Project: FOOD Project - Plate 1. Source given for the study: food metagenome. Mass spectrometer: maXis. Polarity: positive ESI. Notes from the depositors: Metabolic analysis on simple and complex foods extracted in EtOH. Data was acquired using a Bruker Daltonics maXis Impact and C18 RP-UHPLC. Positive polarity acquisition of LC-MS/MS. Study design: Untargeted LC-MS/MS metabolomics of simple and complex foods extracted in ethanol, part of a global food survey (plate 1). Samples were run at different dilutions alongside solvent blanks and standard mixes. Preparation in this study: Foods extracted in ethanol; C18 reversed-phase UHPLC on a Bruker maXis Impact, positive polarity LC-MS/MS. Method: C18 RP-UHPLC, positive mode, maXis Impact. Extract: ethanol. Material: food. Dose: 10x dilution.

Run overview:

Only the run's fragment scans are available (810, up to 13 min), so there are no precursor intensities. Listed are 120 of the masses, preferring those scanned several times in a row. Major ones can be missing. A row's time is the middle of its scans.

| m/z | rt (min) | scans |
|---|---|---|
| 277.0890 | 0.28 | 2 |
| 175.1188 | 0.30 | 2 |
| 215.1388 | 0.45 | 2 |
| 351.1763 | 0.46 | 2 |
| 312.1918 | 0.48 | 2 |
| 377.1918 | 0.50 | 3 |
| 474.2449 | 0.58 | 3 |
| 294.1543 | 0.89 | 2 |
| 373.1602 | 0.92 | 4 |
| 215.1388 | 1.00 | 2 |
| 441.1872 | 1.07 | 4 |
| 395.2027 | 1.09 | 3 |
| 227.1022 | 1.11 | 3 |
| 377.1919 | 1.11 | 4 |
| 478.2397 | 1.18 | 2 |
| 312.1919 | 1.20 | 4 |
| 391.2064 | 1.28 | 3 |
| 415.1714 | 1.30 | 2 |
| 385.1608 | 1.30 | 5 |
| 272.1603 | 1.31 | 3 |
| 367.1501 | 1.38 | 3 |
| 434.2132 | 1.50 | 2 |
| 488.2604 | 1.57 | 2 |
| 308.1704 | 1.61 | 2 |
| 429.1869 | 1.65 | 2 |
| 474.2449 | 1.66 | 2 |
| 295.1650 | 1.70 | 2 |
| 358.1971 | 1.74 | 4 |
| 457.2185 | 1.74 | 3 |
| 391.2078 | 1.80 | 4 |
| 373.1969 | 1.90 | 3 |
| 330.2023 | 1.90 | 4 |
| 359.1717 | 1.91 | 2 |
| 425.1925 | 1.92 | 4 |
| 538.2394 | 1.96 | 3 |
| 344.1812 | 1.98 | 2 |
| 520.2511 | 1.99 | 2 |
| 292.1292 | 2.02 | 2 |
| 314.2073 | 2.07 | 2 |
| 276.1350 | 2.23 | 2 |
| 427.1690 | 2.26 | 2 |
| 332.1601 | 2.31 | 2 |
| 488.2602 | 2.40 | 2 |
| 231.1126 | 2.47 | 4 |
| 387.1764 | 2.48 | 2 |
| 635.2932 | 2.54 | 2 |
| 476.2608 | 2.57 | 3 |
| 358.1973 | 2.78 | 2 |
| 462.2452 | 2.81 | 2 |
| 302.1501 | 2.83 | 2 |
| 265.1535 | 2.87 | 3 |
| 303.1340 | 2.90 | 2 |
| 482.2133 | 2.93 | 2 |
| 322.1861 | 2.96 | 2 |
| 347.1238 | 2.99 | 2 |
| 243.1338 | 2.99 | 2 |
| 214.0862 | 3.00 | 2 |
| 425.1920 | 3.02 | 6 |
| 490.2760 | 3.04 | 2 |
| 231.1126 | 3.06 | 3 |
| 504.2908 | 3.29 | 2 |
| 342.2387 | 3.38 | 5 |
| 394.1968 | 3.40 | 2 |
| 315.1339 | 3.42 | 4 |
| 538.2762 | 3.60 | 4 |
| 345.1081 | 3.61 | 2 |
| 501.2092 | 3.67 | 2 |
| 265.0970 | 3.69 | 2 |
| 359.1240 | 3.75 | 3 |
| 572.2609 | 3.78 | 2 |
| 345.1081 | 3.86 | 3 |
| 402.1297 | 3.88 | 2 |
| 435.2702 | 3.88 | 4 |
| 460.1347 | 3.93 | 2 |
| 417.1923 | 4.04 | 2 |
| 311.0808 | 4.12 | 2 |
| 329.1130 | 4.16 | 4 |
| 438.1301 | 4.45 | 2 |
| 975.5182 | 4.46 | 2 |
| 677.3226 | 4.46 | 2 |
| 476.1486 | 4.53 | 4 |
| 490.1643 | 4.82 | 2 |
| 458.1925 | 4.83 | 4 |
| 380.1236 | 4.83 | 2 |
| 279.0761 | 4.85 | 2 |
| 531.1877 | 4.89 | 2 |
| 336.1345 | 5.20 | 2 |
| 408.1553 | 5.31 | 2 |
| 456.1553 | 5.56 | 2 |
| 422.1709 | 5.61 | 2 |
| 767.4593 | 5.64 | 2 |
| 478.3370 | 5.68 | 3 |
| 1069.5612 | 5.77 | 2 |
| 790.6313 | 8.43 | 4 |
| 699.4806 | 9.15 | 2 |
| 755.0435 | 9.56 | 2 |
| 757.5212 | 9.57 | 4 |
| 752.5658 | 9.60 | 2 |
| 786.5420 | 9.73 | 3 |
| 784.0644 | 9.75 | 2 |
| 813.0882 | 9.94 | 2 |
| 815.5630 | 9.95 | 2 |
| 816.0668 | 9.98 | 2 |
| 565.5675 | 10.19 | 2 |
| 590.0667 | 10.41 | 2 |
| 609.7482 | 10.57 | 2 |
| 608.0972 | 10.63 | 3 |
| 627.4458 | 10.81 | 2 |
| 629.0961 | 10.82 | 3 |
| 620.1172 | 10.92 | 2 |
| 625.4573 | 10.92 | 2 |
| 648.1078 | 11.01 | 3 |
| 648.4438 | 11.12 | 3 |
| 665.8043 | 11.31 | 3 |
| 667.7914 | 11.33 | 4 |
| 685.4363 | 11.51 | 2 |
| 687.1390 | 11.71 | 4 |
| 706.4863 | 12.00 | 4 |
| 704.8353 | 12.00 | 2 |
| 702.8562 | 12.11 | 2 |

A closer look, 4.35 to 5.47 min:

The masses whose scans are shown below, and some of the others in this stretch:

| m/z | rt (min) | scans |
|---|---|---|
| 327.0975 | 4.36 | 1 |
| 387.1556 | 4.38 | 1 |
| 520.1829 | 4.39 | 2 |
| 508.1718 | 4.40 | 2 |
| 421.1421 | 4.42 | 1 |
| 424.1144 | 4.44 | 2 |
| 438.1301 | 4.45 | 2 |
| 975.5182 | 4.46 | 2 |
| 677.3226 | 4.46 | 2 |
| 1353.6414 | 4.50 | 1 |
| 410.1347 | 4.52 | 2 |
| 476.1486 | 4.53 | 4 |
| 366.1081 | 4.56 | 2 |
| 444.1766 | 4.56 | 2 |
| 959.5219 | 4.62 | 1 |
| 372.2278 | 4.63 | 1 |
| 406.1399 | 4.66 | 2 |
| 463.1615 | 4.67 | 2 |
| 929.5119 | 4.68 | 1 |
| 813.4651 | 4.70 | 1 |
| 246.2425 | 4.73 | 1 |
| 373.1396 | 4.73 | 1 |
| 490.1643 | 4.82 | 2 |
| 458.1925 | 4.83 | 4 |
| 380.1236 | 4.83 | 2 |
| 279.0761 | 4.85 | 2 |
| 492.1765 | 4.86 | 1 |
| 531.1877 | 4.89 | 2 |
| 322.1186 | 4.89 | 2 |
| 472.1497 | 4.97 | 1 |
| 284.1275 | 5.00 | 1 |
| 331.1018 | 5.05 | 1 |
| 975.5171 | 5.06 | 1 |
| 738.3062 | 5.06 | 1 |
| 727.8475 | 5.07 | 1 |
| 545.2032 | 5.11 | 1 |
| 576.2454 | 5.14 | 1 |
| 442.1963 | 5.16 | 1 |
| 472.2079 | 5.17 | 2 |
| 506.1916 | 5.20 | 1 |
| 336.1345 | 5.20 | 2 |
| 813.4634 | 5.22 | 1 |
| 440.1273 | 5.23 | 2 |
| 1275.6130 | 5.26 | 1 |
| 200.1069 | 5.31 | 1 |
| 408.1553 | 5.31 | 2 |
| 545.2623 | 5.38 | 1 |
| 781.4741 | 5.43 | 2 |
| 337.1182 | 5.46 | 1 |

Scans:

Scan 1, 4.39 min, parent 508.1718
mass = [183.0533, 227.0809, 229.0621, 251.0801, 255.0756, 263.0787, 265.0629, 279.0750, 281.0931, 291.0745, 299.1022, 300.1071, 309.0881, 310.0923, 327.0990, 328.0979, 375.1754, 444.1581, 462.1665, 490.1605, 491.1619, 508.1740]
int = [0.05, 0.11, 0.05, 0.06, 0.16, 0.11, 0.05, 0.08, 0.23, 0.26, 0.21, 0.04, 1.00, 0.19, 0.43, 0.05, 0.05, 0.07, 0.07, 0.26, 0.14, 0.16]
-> C26H26N3O8+; most likely C26H25N3O8 as [M+H]+. No structure assigned.
Peak formulas, by exact mass: 227.0809: C13H11N2O2+ | 255.0756: C14H11N2O3+ | 263.0787: C13H13NO5+• | 281.0931: C16H13N2O3+ | 291.0745: C14H13NO6+• | 299.1022: C16H15N2O4+ | 309.0881: C17H13N2O4+ | 328.0979: C21H14NO3+ | 462.1665: C25H24N3O6+ | 490.1605: C26H24N3O7+ | 508.1740: precursor

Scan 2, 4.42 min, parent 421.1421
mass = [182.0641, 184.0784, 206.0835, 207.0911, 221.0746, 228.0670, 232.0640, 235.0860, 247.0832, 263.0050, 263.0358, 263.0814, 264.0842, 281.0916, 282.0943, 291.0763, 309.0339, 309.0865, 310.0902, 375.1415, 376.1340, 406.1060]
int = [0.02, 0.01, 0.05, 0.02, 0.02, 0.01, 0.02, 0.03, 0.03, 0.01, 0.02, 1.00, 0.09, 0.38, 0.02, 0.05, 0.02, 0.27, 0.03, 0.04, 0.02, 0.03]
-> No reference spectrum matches. Tentative formulas, best first: C20H25N2O6S+, score 0.66. If right, neutral C20H24N2O6S, [M+H]+. Assuming C20H25N2O6S+: fragment formulas: 309.0865 C17H13N2O4+, 291.0763 C17H11N2O3+, 281.0916 C16H13N2O3+.

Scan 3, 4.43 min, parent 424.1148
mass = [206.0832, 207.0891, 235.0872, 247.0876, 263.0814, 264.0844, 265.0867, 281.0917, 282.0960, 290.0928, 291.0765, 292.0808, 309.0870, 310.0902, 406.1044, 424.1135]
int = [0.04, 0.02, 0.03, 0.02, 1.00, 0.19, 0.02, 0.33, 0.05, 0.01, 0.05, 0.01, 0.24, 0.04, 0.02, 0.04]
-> C21H18N3O7+; most likely C21H17N3O7 as [M+H]+. No structure assigned.
Structure candidates for C21H17N3O7 [M+H]+, most likely first: 17% O=C(O)CC(NC(=O)c1cc2c([nH]c3ccccc32)c(-c2ccc(CO)o2)n1)C(=O)O (in silico) | 83% none of these
Peak formulas, by exact mass: 263.0814: C16H11N2O2+ | 281.0917: C16H13N2O3+ | 291.0765: C17H11N2O3+ | 309.0870: C17H13N2O4+ | 424.1135: precursor

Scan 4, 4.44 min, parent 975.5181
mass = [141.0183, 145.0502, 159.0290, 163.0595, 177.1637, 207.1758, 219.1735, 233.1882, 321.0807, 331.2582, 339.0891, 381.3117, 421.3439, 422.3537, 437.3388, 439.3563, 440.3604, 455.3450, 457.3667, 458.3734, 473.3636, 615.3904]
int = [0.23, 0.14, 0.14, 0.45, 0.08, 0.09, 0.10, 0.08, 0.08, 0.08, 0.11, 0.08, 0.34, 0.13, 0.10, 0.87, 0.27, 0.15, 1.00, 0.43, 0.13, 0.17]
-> C48H79O20+; most likely C48H78O20 as [M+H]+. No structure assigned.
Peak formulas, by exact mass: 141.0183: C6H5O4+ | 145.0502: C6H9O4+ | 159.0290: C6H7O5+ | 163.0595: C6H11O5+ | 177.1637: C13H21+ | 219.1735: C15H23O+ | 321.0807: C12H17O10+ | 422.3537: C30H46O+• | 439.3563: C30H47O2+ | 457.3667: C30H49O3+ | 473.3636: C30H49O4+ | 615.3904: C36H55O8+

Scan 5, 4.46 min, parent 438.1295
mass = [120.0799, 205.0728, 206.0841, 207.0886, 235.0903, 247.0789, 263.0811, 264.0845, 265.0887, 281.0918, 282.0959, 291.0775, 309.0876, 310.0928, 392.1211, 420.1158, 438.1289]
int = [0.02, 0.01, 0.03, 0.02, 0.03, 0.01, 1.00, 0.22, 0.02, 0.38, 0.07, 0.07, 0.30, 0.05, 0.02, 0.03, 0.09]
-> C22H20N3O7+; most likely C22H19N3O7 as [M+H]+. No structure assigned.
Structure candidates for C22H19N3O7 [M+H]+, most likely first: 21% O=C(O)CCC(NC(=O)c1cc2c([nH]c3ccccc32)c(-c2ccc(CO)o2)n1)C(=O)O (in silico) | 79% none of these
Peak formulas, by exact mass: 263.0811: C16H11N2O2+ | 281.0918: C16H13N2O3+ | 291.0775: C17H11N2O3+ | 309.0876: C17H13N2O4+ | 438.1289: precursor

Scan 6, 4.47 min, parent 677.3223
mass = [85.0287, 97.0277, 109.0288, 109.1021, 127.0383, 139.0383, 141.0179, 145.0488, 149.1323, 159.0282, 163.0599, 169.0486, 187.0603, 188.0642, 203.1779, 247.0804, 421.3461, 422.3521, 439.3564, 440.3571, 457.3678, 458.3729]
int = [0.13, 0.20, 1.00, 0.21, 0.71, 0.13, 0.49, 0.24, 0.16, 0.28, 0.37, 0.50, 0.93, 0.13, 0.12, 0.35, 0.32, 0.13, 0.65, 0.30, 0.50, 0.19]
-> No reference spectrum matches. No formula scored well. Fragments with one fitting formula: 149.1323 C11H17+, 109.0288 C6H5O2+, 85.0287 C4H5O2+.

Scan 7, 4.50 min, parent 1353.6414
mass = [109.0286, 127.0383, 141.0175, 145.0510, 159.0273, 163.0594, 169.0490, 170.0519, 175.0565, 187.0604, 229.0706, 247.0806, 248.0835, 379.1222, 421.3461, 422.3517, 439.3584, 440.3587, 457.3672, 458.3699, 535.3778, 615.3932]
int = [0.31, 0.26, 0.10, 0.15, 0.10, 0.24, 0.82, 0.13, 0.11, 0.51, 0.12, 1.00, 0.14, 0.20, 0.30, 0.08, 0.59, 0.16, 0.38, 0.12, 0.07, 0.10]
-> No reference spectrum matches. No formula scored well. Fragments with one fitting formula: 145.0510 C7H5N4+, 109.0286 C6H5O2+.

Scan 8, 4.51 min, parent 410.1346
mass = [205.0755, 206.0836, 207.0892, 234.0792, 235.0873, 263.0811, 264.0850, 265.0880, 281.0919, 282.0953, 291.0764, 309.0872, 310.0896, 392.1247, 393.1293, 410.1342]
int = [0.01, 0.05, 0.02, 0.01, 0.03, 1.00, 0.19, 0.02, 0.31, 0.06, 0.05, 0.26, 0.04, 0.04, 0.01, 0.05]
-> C21H20N3O6+; most likely C21H19N3O6 as [M+H]+. No structure assigned.
Structure candidates for C21H19N3O6 [M+H]+, most likely first: 16% CC(O)C(NC(=O)c1cc2c([nH]c3ccccc32)c(-c2ccc(CO)o2)n1)C(=O)O (in silico) | 84% none of these
Peak formulas, by exact mass: 263.0811: C16H11N2O2+ | 281.0919: C16H13N2O3+ | 291.0764: C17H11N2O3+ | 309.0872: C17H13N2O4+ | 392.1247: C21H18N3O5+ | 410.1342: precursor

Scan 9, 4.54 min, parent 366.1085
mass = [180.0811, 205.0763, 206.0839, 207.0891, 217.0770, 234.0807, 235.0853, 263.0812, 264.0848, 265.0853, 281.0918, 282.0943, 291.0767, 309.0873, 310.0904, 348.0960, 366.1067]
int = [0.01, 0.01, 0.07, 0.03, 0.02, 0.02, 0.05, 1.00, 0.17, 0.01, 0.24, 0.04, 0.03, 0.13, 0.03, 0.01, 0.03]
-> C19H16N3O5+; most likely C19H15N3O5 as [M+H]+. No structure assigned.
Structure candidates for C19H15N3O5 [M+H]+, most likely first: 18% O=C(O)CNC(=O)c1cc2c([nH]c3ccccc32)c(-c2ccc(CO)o2)n1 (in silico) | 82% none of these
Peak formulas, by exact mass: 263.0812: C16H11N2O2+ | 281.0918: C16H13N2O3+ | 309.0873: C17H13N2O4+ | 366.1067: precursor

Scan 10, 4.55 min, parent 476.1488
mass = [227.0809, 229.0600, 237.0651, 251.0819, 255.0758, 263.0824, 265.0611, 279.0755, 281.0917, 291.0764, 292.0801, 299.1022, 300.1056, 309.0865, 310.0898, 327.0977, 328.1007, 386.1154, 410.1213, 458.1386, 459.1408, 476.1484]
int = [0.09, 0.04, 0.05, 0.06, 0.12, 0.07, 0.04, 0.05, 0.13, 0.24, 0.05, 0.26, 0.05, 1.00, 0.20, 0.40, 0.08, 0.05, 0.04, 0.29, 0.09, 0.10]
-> C22H26N3O7S+; most likely C22H25N3O7S as [M+H]+. No structure assigned.
Peak formulas, by exact mass: 227.0809: C13H11N2O2+ | 237.0651: C14H9N2O2+ | 251.0819: C15H11N2O2+ | 255.0758: C14H11N2O3+ | 281.0917: C16H13N2O3+ | 291.0764: C17H11N2O3+ | 299.1022: C16H15N2O4+ | 309.0865: C17H13N2O4+ | 327.0977: C17H15N2O5+ | 458.1386: C22H24N3O6S+ | 476.1484: precursor

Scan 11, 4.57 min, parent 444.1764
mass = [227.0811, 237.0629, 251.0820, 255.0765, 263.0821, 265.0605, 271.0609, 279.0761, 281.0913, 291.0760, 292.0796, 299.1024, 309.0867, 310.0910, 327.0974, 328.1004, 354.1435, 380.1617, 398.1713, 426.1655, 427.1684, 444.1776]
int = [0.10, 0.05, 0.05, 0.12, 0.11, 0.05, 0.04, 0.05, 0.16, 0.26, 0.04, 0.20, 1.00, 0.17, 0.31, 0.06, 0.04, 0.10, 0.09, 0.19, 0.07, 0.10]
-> C22H26N3O7+; most likely C22H25N3O7 as [M+H]+. No structure assigned. Class: Harmala alkaloids.
Peak formulas, by exact mass: 227.0811: C13H11N2O2+ | 251.0820: C15H11N2O2+ | 255.0765: C14H11N2O3+ | 263.0821: C16H11N2O2+ | 265.0605: C15H9N2O3+ | 279.0761: C16H11N2O3+ | 281.0913: C16H13N2O3+ | 299.1024: C16H15N2O4+ | 309.0867: C17H13N2O4+ | 327.0974: C17H15N2O5+ | 380.1617: C21H22N3O4+ | 398.1713: C21H24N3O5+ | 426.1655: C22H24N3O6+ | 444.1776: precursor

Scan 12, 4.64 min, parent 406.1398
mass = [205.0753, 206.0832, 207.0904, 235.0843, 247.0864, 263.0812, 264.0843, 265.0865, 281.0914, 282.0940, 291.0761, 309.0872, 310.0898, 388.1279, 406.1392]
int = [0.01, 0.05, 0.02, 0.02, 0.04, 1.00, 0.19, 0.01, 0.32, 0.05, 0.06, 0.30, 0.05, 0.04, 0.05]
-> C22H20N3O5+; most likely C22H19N3O5 as [M+H]+. No structure assigned.
Structure candidates for C22H19N3O5 [M+H]+, most likely first: 21% O=C(O)C1CCCN1C(=O)c1cc2c([nH]c3ccccc32)c(-c2ccc(CO)o2)n1 (in silico) | 79% none of these
Peak formulas, by exact mass: 263.0812: C16H11N2O2+ | 281.0914: C16H13N2O3+ | 291.0761: C17H11N2O3+ | 309.0872: C17H13N2O4+ | 406.1392: precursor

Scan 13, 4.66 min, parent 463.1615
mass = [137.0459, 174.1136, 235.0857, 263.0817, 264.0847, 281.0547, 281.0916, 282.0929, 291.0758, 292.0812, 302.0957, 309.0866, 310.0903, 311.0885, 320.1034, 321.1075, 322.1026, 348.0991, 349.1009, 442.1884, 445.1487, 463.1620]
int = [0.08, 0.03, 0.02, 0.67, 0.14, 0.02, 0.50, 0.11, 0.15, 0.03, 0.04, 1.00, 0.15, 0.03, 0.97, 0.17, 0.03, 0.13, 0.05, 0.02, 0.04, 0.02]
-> C24H23N4O6+; most likely C24H22N4O6 as [M+H]+. No structure assigned.
Structure candidates for C24H22N4O6 [M+H]+, most likely first: 20% O=C(NCC(=O)N1CCCC1C(=O)O)c1cc2c([nH]c3ccccc32)c(-c2ccc(CO)o2)n1 (in silico) | 80% none of these
Peak formulas, by exact mass: 137.0459: C5H5N4O+ | 263.0817: C16H11N2O2+ | 281.0916: C16H13N2O3+ | 291.0758: C17H11N2O3+ | 302.0957: C23H12N+ | 309.0866: C17H13N2O4+ | 320.1034: C18H14N3O3+ | 463.1620: precursor

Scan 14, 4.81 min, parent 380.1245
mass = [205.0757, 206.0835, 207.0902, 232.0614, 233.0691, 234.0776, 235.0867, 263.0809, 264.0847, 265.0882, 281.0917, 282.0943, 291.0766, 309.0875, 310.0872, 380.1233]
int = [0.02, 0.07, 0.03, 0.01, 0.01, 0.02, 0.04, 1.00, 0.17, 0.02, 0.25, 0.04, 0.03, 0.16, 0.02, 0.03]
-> C20H18N3O5+; most likely C20H17N3O5 as [M+H]+. No structure assigned.
Structure candidates for C20H17N3O5 [M+H]+, most likely first: 20% CC(NC(=O)c1cc2c([nH]c3ccccc32)c(-c2ccc(CO)o2)n1)C(=O)O (in silico) | 80% none of these
Peak formulas, by exact mass: 235.0867: C15H11N2O+ | 263.0809: C16H11N2O2+ | 281.0917: C16H13N2O3+ | 309.0875: C17H13N2O4+ | 380.1233: precursor

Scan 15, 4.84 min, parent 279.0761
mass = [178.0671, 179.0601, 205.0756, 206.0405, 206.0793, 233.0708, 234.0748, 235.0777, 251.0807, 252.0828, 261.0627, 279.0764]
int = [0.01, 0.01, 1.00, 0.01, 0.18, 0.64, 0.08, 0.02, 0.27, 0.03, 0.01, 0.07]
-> C16H11N2O3+; most likely C16H10N2O3 as [M+H]+. No structure assigned.
Structure candidates for C16H10N2O3 [M+H]+, most likely first: 17% 1-(furan-3-yl)-9H-pyrido[3,4-b]indole-3-carboxylic acid, O=C(O)c1cc2c([nH]c3ccccc32)c(-c2ccoc2)n1 | 15% Dehydroxymethylflazine, O=C(O)c1cc2c([nH]c3ccccc32)c(-c2ccco2)n1 | 68% none of these
Peak formulas, by exact mass: 205.0756: C14H9N2+ | 233.0708: C15H9N2O+ | 251.0807: C15H11N2O2+ | 279.0764: precursor

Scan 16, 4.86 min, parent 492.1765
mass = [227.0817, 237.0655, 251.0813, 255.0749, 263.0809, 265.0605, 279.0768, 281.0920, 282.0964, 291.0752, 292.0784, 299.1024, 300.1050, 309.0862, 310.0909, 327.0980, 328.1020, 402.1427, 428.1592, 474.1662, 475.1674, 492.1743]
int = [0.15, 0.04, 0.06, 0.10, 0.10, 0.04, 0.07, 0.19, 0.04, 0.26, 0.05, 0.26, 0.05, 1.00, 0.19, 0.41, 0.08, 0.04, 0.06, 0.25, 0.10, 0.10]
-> C26H26N3O7+; most likely C26H25N3O7 as [M+H]+. No structure assigned.
Peak formulas, by exact mass: 227.0817: C13H11N2O2+ | 237.0655: C14H9N2O2+ | 251.0813: C15H11N2O2+ | 263.0809: C16H11N2O2+ | 279.0768: C16H11N2O3+ | 281.0920: C16H13N2O3+ | 299.1024: C16H15N2O4+ | 309.0862: C17H13N2O4+ | 327.0980: C17H15N2O5+ | 428.1592: C25H22N3O4+ | 474.1662: C26H24N3O6+ | 492.1743: precursor

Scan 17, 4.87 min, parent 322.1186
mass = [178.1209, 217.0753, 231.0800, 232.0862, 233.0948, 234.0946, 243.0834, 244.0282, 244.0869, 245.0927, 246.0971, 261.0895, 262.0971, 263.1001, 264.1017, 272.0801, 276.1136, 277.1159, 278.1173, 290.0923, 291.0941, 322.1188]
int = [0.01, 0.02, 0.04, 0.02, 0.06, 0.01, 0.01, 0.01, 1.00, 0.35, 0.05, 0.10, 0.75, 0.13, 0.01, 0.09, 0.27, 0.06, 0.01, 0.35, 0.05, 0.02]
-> C18H16N3O3+; most likely C18H15N3O3 as [M+H]+. No structure assigned.
Peak formulas, by exact mass: 231.0800: C17H11O+ | 244.0869: C16H10N3+ | 262.0971: C16H12N3O+ | 276.1136: C17H14N3O+ | 290.0923: C17H12N3O2+ | 322.1188: precursor

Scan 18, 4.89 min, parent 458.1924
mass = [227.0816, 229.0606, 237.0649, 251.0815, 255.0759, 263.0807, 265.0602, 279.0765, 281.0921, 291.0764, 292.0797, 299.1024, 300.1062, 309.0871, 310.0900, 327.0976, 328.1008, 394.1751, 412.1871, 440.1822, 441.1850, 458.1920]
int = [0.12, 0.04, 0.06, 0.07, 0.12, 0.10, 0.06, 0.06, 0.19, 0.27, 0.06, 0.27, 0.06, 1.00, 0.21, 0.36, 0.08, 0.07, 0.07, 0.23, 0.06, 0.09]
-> C23H28N3O7+; most likely C23H27N3O7 as [M+H]+. No structure assigned.
Peak formulas, by exact mass: 227.0816: C13H11N2O2+ | 229.0606: C12H9N2O3+ | 251.0815: C15H11N2O2+ | 255.0759: C14H11N2O3+ | 263.0807: C16H11N2O2+ | 265.0602: C15H9N2O3+ | 279.0765: C16H11N2O3+ | 281.0921: C16H13N2O3+ | 299.1024: C16H15N2O4+ | 309.0871: C17H13N2O4+ | 327.0976: C17H15N2O5+ | 394.1751: C22H24N3O4+ | 412.1871: C22H26N3O5+ | 440.1822: C23H26N3O6+ | 458.1920: precursor

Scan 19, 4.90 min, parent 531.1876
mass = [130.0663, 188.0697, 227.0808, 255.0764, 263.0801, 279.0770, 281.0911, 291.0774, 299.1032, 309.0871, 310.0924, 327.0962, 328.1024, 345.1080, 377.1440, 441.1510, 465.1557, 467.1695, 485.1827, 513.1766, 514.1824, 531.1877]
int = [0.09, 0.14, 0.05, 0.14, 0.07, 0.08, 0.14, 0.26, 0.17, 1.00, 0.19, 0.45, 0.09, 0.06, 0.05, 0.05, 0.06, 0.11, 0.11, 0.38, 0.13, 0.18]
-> C28H27N4O7+; most likely C28H26N4O7 as [M+H]+. No structure assigned.
Peak formulas, by exact mass: 188.0697: C9H8N4O+• | 227.0808: C13H11N2O2+ | 255.0764: C14H11N2O3+ | 279.0770: C16H11N2O3+ | 291.0774: C17H11N2O3+ | 299.1032: C16H15N2O4+ | 309.0871: C17H13N2O4+ | 345.1080: C17H17N2O6+ | 465.1557: C27H21N4O4+ | 467.1695: C24H25N3O7+• | 485.1827: C27H25N4O5+ | 513.1766: C28H25N4O6+ | 531.1877: precursor

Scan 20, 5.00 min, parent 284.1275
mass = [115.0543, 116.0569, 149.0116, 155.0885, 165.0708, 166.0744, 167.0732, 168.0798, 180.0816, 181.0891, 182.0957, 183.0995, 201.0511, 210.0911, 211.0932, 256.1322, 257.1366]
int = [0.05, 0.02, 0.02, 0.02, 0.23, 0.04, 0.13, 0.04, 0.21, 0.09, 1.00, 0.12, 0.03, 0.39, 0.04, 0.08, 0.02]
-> C17H18NO3+; most likely C17H17NO3 as [M+H]+. No structure assigned.
Peak formulas, by exact mass: 115.0543: C9H7+ | 165.0708: C13H9+ | 167.0732: C12H9N+• | 180.0816: C13H10N+ | 182.0957: C13H12N+ | 210.0911: C14H12NO+

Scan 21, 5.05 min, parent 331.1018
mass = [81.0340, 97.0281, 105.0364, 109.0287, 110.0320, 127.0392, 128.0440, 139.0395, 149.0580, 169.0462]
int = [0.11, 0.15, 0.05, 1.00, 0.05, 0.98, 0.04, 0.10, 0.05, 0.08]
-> The ion is C14H19O9+.
Structure candidates for C14H20O10 [M+H-H2O]+, most likely first: 18% CC(=O)OCC1OC(O)C(OC(C)=O)C(OC(C)=O)C1OC(C)=O | 82% none of these
Peak formulas, by exact mass: 81.0340: C5H5O+ | 97.0281: C5H5O2+ | 109.0287: C6H5O2+ | 127.0392: C6H7O3+ | 139.0395: C7H7O3+

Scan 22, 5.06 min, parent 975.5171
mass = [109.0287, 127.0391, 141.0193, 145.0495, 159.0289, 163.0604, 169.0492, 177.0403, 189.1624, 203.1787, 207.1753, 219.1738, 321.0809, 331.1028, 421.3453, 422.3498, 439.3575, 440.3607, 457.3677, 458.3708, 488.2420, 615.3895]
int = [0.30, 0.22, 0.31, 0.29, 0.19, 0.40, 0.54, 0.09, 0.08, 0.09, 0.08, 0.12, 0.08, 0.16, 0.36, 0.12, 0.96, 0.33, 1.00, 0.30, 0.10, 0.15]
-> C48H79O20+; most likely C48H78O20 as [M+H]+. No structure assigned.
Peak formulas, by exact mass: 109.0287: C6H5O2+ | 127.0391: C6H7O3+ | 141.0193: C6H5O4+ | 145.0495: C6H9O4+ | 159.0289: C6H7O5+ | 163.0604: C6H11O5+ | 169.0492: C8H9O4+ | 177.0403: C6H9O6+ | 203.1787: C15H23+ | 207.1753: C14H23O+ | 219.1738: C15H23O+ | 321.0809: C12H17O10+ | 331.1028: C14H19O9+ | 421.3453: C30H45O+ | 439.3575: C30H47O2+ | 457.3677: C30H49O3+ | 615.3895: C36H55O8+

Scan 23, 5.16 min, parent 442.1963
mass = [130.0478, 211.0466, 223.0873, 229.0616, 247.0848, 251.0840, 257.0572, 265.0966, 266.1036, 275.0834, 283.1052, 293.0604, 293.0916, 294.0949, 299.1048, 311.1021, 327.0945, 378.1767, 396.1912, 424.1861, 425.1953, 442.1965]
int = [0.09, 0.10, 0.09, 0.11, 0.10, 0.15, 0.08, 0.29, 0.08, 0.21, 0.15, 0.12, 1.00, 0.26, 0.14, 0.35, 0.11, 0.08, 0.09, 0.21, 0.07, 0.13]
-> C23H28N3O6+; most likely C23H27N3O6 as [M+H]+. No structure assigned.
Peak formulas, by exact mass: 223.0873: C14H11N2O+ | 229.0616: C12H9N2O3+ | 265.0966: C16H13N2O2+ | 283.1052: C13H17NO6+• | 293.0916: C17H13N2O3+ | 311.1021: C17H15N2O4+ | 396.1912: C22H26N3O4+ | 424.1861: C23H26N3O5+

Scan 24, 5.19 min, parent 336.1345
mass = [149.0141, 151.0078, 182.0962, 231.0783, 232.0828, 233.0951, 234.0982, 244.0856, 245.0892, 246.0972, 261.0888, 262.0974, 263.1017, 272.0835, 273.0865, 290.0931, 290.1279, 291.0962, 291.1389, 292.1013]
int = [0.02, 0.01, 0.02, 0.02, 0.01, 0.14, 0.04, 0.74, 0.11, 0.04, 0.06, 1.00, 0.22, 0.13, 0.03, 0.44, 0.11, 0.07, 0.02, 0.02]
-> C19H18N3O3+; most likely C19H17N3O3 as [M+H]+. No structure assigned.
Peak formulas, by exact mass: 233.0951: C15H11N3+• | 262.0974: C16H12N3O+ | 290.0931: C17H12N3O2+

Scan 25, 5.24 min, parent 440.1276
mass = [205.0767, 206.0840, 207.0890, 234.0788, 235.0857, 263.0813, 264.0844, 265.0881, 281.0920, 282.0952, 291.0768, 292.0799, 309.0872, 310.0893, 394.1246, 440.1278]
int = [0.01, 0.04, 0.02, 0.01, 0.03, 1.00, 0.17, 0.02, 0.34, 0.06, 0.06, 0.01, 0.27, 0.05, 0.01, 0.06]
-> C22H22N3O5S+; most likely C22H21N3O5S as [M+H]+. No structure assigned.
Structure candidates for C22H21N3O5S [M+H]+, most likely first: 22% CSCCC(NC(=O)c1cc2c([nH]c3ccccc32)c(-c2ccc(CO)o2)n1)C(=O)O (in silico) | 78% none of these
Peak formulas, by exact mass: 263.0813: C16H11N2O2+ | 281.0920: C16H13N2O3+ | 291.0768: C17H11N2O3+ | 309.0872: C17H13N2O4+ | 440.1278: precursor

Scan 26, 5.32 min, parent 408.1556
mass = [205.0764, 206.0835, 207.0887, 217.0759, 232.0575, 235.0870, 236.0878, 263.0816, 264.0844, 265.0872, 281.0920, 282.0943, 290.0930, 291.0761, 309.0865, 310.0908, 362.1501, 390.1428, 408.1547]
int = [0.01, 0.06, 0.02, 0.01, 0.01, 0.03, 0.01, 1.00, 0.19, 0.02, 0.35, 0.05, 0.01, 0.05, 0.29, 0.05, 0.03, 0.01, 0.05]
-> C22H22N3O5+; most likely C22H21N3O5 as [M+H]+. No structure assigned.
Structure candidates for C22H21N3O5 [M+H]+, most likely first: 23% CC(C)C(NC(=O)c1cc2c([nH]c3ccccc32)c(-c2ccc(CO)o2)n1)C(=O)O (in silico) | 77% none of these
Peak formulas, by exact mass: 263.0816: C16H11N2O2+ | 281.0920: C16H13N2O3+ | 291.0761: C17H11N2O3+ | 309.0865: C17H13N2O4+ | 408.1547: precursor

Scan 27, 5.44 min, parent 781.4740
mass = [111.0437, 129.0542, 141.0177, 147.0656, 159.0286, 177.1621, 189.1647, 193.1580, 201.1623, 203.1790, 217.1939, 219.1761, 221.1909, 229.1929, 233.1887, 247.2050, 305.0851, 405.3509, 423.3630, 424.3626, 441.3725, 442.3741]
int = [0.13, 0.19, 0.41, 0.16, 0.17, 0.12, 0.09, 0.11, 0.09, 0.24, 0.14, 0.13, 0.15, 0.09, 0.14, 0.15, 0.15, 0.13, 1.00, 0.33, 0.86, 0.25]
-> C42H69O13+; most likely C42H68O13 as [M+H]+. No structure assigned. Class: Prenol lipids.
Peak formulas, by exact mass: 111.0437: C6H7O2+ | 129.0542: C6H9O3+ | 141.0177: C6H5O4+ | 147.0656: C6H11O4+ | 159.0286: C6H7O5+ | 189.1647: C14H21+ | 193.1580: C13H21O+ | 203.1790: C15H23+ | 221.1909: C15H25O+ | 247.2050: C17H27O+ | 405.3509: C30H45+ | 423.3630: C30H47O+ | 441.3725: C30H49O2+

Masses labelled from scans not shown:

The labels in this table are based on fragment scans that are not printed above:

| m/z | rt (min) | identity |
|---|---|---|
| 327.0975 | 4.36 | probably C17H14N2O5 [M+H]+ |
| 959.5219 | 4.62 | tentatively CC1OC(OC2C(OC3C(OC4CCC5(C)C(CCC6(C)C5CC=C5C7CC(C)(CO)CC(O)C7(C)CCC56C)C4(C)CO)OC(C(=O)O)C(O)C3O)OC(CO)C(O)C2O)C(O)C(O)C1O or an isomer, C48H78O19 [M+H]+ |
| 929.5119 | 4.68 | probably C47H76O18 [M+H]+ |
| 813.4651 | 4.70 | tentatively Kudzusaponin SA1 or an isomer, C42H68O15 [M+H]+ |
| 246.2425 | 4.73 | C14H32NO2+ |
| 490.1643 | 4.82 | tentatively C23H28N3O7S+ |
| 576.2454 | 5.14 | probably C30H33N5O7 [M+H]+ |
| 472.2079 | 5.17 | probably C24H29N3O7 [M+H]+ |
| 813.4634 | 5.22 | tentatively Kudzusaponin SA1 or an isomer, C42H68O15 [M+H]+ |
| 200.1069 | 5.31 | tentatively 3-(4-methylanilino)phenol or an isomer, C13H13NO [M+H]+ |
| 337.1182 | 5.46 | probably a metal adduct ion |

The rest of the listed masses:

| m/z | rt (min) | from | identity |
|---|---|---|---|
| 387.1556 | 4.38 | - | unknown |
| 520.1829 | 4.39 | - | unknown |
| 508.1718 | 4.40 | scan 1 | probably C26H25N3O8 [M+H]+ |
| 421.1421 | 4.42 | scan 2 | unknown |
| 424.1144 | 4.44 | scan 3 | probably C21H17N3O7 [M+H]+ |
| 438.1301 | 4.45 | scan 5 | probably C22H19N3O7 [M+H]+ |
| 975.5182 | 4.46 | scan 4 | probably C48H78O20 [M+H]+ |
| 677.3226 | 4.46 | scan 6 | unknown |
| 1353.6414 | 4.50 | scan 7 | unknown |
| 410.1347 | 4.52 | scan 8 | probably C21H19N3O6 [M+H]+ |
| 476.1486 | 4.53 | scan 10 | probably C22H25N3O7S [M+H]+ |
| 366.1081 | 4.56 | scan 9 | probably C19H15N3O5 [M+H]+ |
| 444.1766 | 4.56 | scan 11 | probably C22H25N3O7 [M+H]+ |
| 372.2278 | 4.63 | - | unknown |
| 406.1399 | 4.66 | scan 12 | probably C22H19N3O5 [M+H]+ |
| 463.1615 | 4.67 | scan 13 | probably C24H22N4O6 [M+H]+ |
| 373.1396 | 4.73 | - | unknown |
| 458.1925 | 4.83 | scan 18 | probably C23H27N3O7 [M+H]+ |
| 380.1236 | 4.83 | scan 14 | probably C20H17N3O5 [M+H]+ |
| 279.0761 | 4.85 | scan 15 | probably C16H10N2O3 [M+H]+ |
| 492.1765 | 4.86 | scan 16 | probably C26H25N3O7 [M+H]+ |
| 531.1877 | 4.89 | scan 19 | probably C28H26N4O7 [M+H]+ |
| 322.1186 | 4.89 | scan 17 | probably C18H15N3O3 [M+H]+ |
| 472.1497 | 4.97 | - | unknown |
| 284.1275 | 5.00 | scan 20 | probably C17H17NO3 [M+H]+ |
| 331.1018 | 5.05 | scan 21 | C14H19O9+ |
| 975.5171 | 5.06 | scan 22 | probably C48H78O20 [M+H]+ |
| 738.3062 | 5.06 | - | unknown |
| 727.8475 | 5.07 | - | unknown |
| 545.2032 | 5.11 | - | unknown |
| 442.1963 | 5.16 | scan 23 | probably C23H27N3O6 [M+H]+ |
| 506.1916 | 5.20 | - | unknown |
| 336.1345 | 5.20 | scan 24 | probably C19H17N3O3 [M+H]+ |
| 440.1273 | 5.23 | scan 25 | probably C22H21N3O5S [M+H]+ |
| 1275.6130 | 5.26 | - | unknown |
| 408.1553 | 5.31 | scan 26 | probably C22H21N3O5 [M+H]+ |
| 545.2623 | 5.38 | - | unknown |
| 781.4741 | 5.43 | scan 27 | probably C42H68O13 [M+H]+ |